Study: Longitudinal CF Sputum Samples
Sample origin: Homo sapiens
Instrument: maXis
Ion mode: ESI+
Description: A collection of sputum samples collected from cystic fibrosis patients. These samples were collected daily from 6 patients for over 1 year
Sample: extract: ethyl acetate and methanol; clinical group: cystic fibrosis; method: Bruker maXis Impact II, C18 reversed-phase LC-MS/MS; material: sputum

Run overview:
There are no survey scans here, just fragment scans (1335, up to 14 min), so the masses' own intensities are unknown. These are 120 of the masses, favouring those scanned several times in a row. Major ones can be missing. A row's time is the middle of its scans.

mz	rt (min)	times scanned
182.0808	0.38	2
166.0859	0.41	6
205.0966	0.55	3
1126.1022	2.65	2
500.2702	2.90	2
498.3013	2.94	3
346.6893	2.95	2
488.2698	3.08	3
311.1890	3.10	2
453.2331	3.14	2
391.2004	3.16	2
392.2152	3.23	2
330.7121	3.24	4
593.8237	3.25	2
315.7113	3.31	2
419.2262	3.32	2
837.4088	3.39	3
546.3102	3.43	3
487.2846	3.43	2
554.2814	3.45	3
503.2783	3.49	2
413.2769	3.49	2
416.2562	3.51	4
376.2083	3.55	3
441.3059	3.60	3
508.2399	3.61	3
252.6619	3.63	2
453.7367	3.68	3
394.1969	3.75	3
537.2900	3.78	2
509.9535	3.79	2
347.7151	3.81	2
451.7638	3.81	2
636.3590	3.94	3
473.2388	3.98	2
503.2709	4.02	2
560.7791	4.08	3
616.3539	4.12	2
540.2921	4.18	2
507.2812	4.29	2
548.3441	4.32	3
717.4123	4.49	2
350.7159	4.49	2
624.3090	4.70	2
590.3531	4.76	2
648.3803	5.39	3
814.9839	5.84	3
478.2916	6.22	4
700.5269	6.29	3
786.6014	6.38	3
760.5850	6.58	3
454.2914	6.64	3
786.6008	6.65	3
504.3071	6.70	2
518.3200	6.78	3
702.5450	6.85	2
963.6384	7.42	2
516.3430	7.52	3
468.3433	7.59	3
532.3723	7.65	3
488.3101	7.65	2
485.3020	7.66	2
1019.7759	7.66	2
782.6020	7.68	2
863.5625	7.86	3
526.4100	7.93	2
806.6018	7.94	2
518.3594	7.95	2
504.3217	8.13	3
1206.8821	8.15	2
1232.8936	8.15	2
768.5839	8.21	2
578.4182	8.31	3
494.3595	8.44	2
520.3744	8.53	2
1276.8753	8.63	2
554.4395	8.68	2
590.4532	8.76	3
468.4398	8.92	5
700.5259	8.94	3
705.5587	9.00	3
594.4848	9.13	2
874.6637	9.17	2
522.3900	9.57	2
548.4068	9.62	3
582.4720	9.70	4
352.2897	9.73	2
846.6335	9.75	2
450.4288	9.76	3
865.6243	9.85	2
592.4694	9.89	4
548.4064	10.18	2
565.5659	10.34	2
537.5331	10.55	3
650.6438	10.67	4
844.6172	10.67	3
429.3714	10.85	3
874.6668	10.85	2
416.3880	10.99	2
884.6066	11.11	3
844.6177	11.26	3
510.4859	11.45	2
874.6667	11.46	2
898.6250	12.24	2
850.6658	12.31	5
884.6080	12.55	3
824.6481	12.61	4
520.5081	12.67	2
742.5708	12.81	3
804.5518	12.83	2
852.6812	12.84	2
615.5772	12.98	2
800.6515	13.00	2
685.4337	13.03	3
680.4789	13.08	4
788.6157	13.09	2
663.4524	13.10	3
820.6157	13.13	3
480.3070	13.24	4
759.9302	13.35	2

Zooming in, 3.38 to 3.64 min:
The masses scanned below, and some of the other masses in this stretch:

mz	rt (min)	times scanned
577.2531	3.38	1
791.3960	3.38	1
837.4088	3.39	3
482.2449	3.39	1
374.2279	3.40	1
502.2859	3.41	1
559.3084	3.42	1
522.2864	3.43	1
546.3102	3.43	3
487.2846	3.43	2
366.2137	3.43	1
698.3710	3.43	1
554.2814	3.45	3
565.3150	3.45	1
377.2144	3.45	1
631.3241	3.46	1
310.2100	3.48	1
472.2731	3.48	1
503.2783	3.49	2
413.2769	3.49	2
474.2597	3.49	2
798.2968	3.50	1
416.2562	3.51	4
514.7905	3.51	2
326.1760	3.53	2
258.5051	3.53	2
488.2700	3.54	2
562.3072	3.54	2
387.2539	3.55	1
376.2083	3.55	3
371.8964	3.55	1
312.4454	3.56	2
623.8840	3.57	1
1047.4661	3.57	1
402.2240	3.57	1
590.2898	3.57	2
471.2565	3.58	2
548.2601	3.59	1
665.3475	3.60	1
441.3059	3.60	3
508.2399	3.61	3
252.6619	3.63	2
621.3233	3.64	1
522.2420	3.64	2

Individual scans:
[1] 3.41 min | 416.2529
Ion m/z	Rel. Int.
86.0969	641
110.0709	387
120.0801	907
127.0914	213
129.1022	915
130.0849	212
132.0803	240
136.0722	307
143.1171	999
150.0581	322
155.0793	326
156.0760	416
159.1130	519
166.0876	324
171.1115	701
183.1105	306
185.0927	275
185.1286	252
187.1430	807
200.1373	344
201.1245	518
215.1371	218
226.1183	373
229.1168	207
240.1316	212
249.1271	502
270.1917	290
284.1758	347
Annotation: By mass alone: 156.0760 C6H10N3O2+, 143.1171 C7H15N2O+, 132.0803 C9H10N+, 129.1022 C6H13N2O+, 120.0801 C8H10N+, 110.0709 C5H8N3+. Possible markers: 120.0801 (phenylalanine immonium), 110.0709 (histidine immonium).

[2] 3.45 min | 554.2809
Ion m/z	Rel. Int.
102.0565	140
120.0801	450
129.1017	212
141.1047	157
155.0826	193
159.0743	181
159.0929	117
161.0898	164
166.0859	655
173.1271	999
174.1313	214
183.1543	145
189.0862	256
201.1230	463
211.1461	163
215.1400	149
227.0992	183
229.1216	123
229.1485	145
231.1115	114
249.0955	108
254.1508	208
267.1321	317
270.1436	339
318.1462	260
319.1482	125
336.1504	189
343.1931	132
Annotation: Likely formula C25H39N5O9 ([M+H]+, ion C25H40N5O9+). Estimated probability 0.76.
Fragment ions: 120.0801: C8H10N+; 129.1017: C6H13N2O+; 166.0859: C9H12NO2+; 173.1271: C8H17N2O2+; 189.0862: C7H13N2O4+; 201.1230: C9H17N2O3+; 229.1216: C15H17O2+; 231.1115: C13H15N2O2+; 249.0955: C10H17O7+; 254.1508: C14H22O4+•; 267.1321: C11H17N5O3+•; 270.1436: C12H20N3O4+; 318.1462: C18H22O5+•; 336.1504: C11H22N5O7+

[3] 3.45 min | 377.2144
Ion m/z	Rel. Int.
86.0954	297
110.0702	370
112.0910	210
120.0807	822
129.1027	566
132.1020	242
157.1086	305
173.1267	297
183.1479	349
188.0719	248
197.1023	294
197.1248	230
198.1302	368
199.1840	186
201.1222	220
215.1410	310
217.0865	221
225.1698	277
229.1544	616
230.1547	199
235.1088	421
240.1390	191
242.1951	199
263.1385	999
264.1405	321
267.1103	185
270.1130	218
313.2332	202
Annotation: By mass alone: 132.1020 C6H14NO2+, 120.0807 C8H10N+. Possible markers: 120.0807 (phenylalanine immonium).

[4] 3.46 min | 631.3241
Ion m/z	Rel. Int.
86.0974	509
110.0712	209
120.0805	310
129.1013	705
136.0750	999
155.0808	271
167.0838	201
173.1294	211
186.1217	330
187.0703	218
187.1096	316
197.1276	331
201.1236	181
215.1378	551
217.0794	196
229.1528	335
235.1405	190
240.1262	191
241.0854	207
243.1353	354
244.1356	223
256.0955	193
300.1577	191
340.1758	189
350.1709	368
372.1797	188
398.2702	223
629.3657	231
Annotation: By mass alone: 155.0808 C7H11N2O2+, 136.0750 C8H10NO+, 120.0805 C8H10N+, 110.0712 C5H8N3+. Possible markers: 136.0750 (tyrosine immonium), 120.0805 (phenylalanine immonium), 110.0712 (histidine immonium).

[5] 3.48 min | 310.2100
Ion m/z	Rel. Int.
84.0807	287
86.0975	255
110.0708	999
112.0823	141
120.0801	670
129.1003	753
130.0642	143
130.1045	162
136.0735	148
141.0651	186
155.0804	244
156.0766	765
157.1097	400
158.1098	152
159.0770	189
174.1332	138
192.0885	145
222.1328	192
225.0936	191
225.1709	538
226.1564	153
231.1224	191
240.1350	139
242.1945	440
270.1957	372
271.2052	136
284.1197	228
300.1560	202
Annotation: By mass alone: 141.0651 C6H9N2O2+, 120.0801 C8H10N+, 110.0708 C5H8N3+, 84.0807 C5H10N+. Possible markers: 120.0801 (phenylalanine immonium), 110.0708 (histidine immonium), 84.0807 (lysine or pipecolate immonium).

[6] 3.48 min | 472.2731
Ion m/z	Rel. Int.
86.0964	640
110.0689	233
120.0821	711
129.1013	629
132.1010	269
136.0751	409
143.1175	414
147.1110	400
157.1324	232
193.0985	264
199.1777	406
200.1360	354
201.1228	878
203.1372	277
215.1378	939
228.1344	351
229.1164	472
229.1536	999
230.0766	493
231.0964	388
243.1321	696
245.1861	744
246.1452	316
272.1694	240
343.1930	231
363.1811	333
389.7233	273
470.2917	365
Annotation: Ion formula probably C20H42NO11+. This spectrum alone may not be enough to confirm it. Much of the strong signal is not assigned to this ion.

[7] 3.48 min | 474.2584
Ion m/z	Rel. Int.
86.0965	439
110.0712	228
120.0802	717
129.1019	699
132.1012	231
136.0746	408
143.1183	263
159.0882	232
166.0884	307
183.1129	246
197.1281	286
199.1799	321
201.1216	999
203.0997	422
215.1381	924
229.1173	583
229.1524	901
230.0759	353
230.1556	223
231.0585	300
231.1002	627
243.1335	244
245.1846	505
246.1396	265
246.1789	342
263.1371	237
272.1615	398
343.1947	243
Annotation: Ion formula probably C25H36N3O6+. This spectrum alone may not be enough to confirm it. Estimated probability 0.70.
Fragment ions: 86.0965: C5H12N+; 110.0712: C5H8N3+; 120.0802: C8H10N+; 129.1019: C6H13N2O+; 132.1012: C6H14NO2+; 136.0746: C8H10NO+; 143.1183: C7H15N2O+; 183.1129: C9H15N2O2+; 197.1281: C10H17N2O2+; 199.1799: C11H23N2O+; 215.1381: C10H19N2O3+; 229.1173: C10H17N2O4+; 230.0759: C8H12N3O5+; 231.1002: C14H15O3+; 243.1335: C11H19N2O4+; 245.1846: C12H25N2O3+; 246.1396: C19H18+•

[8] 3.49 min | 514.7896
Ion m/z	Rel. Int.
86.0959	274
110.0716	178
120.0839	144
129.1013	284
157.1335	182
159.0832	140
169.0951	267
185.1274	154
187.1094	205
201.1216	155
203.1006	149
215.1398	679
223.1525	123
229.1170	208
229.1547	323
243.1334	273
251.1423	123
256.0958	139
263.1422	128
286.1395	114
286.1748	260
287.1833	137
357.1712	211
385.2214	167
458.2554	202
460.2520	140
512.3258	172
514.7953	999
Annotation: By mass alone: 157.1335 C8H17N2O+, 86.0959 C5H12N+. Possible markers: 86.0959 (leucine or isoleucine immonium).

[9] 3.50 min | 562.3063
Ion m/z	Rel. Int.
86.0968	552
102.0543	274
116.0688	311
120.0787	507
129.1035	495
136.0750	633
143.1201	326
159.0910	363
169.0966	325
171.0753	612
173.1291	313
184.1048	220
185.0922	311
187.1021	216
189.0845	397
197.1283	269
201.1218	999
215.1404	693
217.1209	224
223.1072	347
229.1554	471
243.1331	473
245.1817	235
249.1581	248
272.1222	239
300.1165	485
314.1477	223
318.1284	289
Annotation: Ion formula probably C24H44N5O10+. This scan alone may not settle the call. Estimated probability 0.71.
Fragment ions: 86.0968: C5H12N+; 102.0543: C4H8NO2+; 136.0750: C8H10NO+; 159.0910: C10H11N2+; 169.0966: C8H13N2O2+; 171.0753: C7H11N2O3+; 185.0922: C8H13N2O3+; 197.1283: C10H17N2O2+; 215.1404: C13H17N3+•; 217.1209: C14H17O2+; 223.1072: C11H15N2O3+; 243.1331: C11H19N2O4+; 318.1284: C12H20N3O7+

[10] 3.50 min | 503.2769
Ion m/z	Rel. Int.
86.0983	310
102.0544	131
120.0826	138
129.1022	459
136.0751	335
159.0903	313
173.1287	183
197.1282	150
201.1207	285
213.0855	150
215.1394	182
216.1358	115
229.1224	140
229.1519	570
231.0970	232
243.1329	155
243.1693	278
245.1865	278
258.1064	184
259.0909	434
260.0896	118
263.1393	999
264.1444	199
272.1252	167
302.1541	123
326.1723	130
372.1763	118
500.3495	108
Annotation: By mass alone: 136.0751 C8H10NO+, 129.1022 C6H13N2O+, 102.0544 C4H8NO2+. Possible markers: 136.0751 (tyrosine immonium).

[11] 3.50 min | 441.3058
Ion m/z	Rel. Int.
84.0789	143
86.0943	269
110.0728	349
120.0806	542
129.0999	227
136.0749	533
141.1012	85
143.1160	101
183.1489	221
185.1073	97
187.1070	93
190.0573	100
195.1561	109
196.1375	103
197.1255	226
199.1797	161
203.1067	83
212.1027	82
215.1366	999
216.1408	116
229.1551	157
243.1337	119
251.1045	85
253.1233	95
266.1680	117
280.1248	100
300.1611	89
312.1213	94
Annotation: Ion formula probably C22H41N4O5+.

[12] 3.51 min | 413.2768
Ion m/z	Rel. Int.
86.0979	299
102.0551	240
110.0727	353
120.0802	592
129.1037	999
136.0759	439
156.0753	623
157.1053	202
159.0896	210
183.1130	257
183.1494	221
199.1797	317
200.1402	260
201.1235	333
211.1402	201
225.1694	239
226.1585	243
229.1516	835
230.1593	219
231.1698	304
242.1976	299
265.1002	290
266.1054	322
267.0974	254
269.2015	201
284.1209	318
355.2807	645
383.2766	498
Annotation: By mass alone: 120.0802 C8H10N+, 102.0551 C4H8NO2+. Possible markers: 120.0802 (phenylalanine immonium).

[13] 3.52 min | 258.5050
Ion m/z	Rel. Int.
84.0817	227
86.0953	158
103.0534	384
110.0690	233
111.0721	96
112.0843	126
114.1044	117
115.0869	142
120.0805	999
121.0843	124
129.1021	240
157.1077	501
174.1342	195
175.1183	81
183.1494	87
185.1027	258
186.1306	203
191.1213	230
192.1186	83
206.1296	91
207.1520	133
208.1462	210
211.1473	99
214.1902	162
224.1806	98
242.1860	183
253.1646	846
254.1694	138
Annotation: Unknown.

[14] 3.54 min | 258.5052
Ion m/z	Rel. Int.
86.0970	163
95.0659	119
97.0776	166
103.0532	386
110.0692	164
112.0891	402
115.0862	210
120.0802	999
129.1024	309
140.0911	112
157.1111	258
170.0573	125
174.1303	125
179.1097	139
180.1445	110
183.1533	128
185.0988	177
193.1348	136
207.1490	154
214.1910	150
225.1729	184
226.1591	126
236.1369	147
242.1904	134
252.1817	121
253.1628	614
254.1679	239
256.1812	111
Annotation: Not annotated.

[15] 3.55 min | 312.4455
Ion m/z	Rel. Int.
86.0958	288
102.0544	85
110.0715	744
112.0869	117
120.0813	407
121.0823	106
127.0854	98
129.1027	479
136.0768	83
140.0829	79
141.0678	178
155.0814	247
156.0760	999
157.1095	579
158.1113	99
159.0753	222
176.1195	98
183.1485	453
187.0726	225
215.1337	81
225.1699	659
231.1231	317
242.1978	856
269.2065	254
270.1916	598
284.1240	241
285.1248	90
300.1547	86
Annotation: By mass alone: 112.0869 C5H10N3+, 102.0544 C4H8NO2+, 86.0958 C5H12N+. Possible markers: 86.0958 (leucine or isoleucine immonium).

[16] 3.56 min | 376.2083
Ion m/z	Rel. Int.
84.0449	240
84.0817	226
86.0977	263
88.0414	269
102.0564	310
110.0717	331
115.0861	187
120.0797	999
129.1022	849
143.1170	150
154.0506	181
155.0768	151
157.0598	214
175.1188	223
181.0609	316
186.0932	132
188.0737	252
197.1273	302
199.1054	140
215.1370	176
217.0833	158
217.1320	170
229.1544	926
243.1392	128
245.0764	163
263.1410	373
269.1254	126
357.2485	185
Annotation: By mass alone: 157.0598 C6H9N2O3+, 143.1170 C7H15N2O+, 129.1022 C6H13N2O+, 115.0861 C5H11N2O+.

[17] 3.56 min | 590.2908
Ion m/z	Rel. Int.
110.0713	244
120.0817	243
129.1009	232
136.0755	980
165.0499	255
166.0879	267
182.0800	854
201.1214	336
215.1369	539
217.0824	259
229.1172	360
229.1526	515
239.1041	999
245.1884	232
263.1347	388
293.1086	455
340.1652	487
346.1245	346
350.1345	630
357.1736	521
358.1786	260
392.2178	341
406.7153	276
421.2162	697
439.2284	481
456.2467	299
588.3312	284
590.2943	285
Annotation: By mass alone: 136.0755 C8H10NO+, 110.0713 C5H8N3+. Possible markers: 136.0755 (tyrosine immonium), 110.0713 (histidine immonium).

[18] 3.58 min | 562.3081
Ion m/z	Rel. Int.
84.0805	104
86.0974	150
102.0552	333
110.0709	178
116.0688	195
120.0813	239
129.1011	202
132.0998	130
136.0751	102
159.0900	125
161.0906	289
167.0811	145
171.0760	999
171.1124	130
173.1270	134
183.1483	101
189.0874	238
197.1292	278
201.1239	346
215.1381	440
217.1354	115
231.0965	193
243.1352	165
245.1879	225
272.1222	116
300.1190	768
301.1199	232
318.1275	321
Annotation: Likely formula C24H43N5O10 ([M+H]+, ion C24H44N5O10+). Estimated probability 0.70.
Fragment ions: 84.0805: C5H10N+; 102.0552: C4H8NO2+; 110.0709: C5H8N3+; 120.0813: C8H10N+; 129.1011: C6H13N2O+; 136.0751: C8H10NO+; 167.0811: C8H11N2O2+; 171.0760: C7H11N2O3+; 171.1124: C8H15N2O2+; 183.1483: C10H19N2O+; 189.0874: C7H13N2O4+; 215.1381: C10H19N2O3+; 231.0965: C9H15N2O5+; 243.1352: C14H17N3O+•; 245.1879: C15H23N3+•; 300.1190: C12H18N3O6+

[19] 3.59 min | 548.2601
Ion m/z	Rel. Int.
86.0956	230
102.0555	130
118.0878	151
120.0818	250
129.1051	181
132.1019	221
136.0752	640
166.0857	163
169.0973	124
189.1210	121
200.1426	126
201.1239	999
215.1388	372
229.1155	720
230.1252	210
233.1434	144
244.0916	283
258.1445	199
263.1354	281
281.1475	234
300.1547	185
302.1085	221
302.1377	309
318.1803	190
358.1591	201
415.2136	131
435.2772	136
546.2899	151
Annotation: By mass alone: 169.0973 C8H13N2O2+, 136.0752 C8H10NO+, 132.1019 C6H14NO2+. Possible markers: 136.0752 (tyrosine immonium).

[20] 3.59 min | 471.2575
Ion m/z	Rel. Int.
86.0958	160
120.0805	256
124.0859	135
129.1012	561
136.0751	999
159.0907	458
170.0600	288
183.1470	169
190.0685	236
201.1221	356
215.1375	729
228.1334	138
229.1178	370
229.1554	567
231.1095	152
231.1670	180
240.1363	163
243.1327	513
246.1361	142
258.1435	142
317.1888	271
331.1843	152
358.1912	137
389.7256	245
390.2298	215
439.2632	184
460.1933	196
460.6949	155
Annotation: By mass alone: 159.0907 C10H11N2+, 136.0751 C8H10NO+, 120.0805 C8H10N+, 86.0958 C5H12N+. Possible markers: 159.0907 (tryptophan immonium), 136.0751 (tyrosine immonium), 120.0805 (phenylalanine immonium).

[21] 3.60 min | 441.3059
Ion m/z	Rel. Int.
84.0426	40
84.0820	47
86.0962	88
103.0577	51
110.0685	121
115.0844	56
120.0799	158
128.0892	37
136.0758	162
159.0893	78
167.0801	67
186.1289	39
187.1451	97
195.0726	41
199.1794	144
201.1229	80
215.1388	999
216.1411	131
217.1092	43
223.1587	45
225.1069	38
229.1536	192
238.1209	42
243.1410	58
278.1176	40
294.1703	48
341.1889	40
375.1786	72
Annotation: Likely formula C22H40N4O5 ([M+H]+, ion C22H41N4O5+). This scan alone may not settle the call. Estimated probability 0.92.
Fragment ions: 86.0962: C5H12N+; 120.0799: C8H10N+; 136.0758: C8H10NO+; 167.0801: C8H11N2O2+; 195.0726: C4H11N4O5+; 199.1794: C11H23N2O+; 201.1229: C9H17N2O3+; 215.1388: C10H19N2O3+; 229.1536: C11H21N2O3+

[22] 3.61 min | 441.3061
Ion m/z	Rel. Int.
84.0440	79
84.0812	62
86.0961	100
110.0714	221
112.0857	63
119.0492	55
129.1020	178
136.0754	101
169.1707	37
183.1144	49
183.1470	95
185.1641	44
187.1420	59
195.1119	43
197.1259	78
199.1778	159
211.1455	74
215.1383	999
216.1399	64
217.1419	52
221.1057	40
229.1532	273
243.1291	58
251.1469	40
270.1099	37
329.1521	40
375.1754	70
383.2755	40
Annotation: Likely formula C22H40N4O5 ([M+H]+, ion C22H41N4O5+). This scan alone may not settle the call. Estimated probability 0.92.
Fragment ions: 84.0440: C4H6NO+; 84.0812: C5H10N+; 86.0961: C5H12N+; 110.0714: C5H8N3+; 112.0857: C5H10N3+; 119.0492: C8H7O+; 129.1020: C6H13N2O+; 136.0754: C8H10NO+; 185.1641: C10H21N2O+; 195.1119: C10H15N2O2+; 215.1383: C10H19N2O3+; 229.1532: C11H21N2O3+

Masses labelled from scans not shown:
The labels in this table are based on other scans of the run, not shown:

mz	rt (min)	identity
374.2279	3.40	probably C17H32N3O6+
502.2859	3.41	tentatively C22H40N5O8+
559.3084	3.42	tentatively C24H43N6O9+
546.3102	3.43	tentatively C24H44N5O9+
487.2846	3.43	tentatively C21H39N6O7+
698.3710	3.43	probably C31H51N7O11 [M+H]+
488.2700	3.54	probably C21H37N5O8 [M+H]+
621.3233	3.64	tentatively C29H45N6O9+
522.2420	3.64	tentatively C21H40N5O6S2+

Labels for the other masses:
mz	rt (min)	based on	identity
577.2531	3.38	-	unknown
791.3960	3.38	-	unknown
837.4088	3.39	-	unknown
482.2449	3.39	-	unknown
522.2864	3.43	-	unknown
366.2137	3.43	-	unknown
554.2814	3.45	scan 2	probably C25H39N5O9 [M+H]+
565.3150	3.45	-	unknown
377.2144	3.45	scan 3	unknown
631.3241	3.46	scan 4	unknown
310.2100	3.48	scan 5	unknown
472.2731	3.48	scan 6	tentatively C20H42NO11+ (the spectrum may be mixed)
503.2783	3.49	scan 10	unknown
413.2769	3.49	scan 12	unknown
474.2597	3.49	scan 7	tentatively C25H36N3O6+
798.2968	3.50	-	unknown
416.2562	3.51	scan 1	unknown
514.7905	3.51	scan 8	unknown
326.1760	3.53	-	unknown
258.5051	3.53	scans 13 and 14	unknown
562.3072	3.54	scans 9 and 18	probably C24H43N5O10 [M+H]+
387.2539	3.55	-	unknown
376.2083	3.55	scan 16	unknown
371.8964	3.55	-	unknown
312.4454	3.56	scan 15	unknown
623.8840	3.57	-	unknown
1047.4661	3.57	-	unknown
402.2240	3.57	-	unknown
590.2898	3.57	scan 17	unknown
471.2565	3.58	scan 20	unknown
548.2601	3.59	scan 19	unknown
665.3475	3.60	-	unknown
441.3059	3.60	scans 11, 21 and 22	probably C22H40N4O5 [M+H]+
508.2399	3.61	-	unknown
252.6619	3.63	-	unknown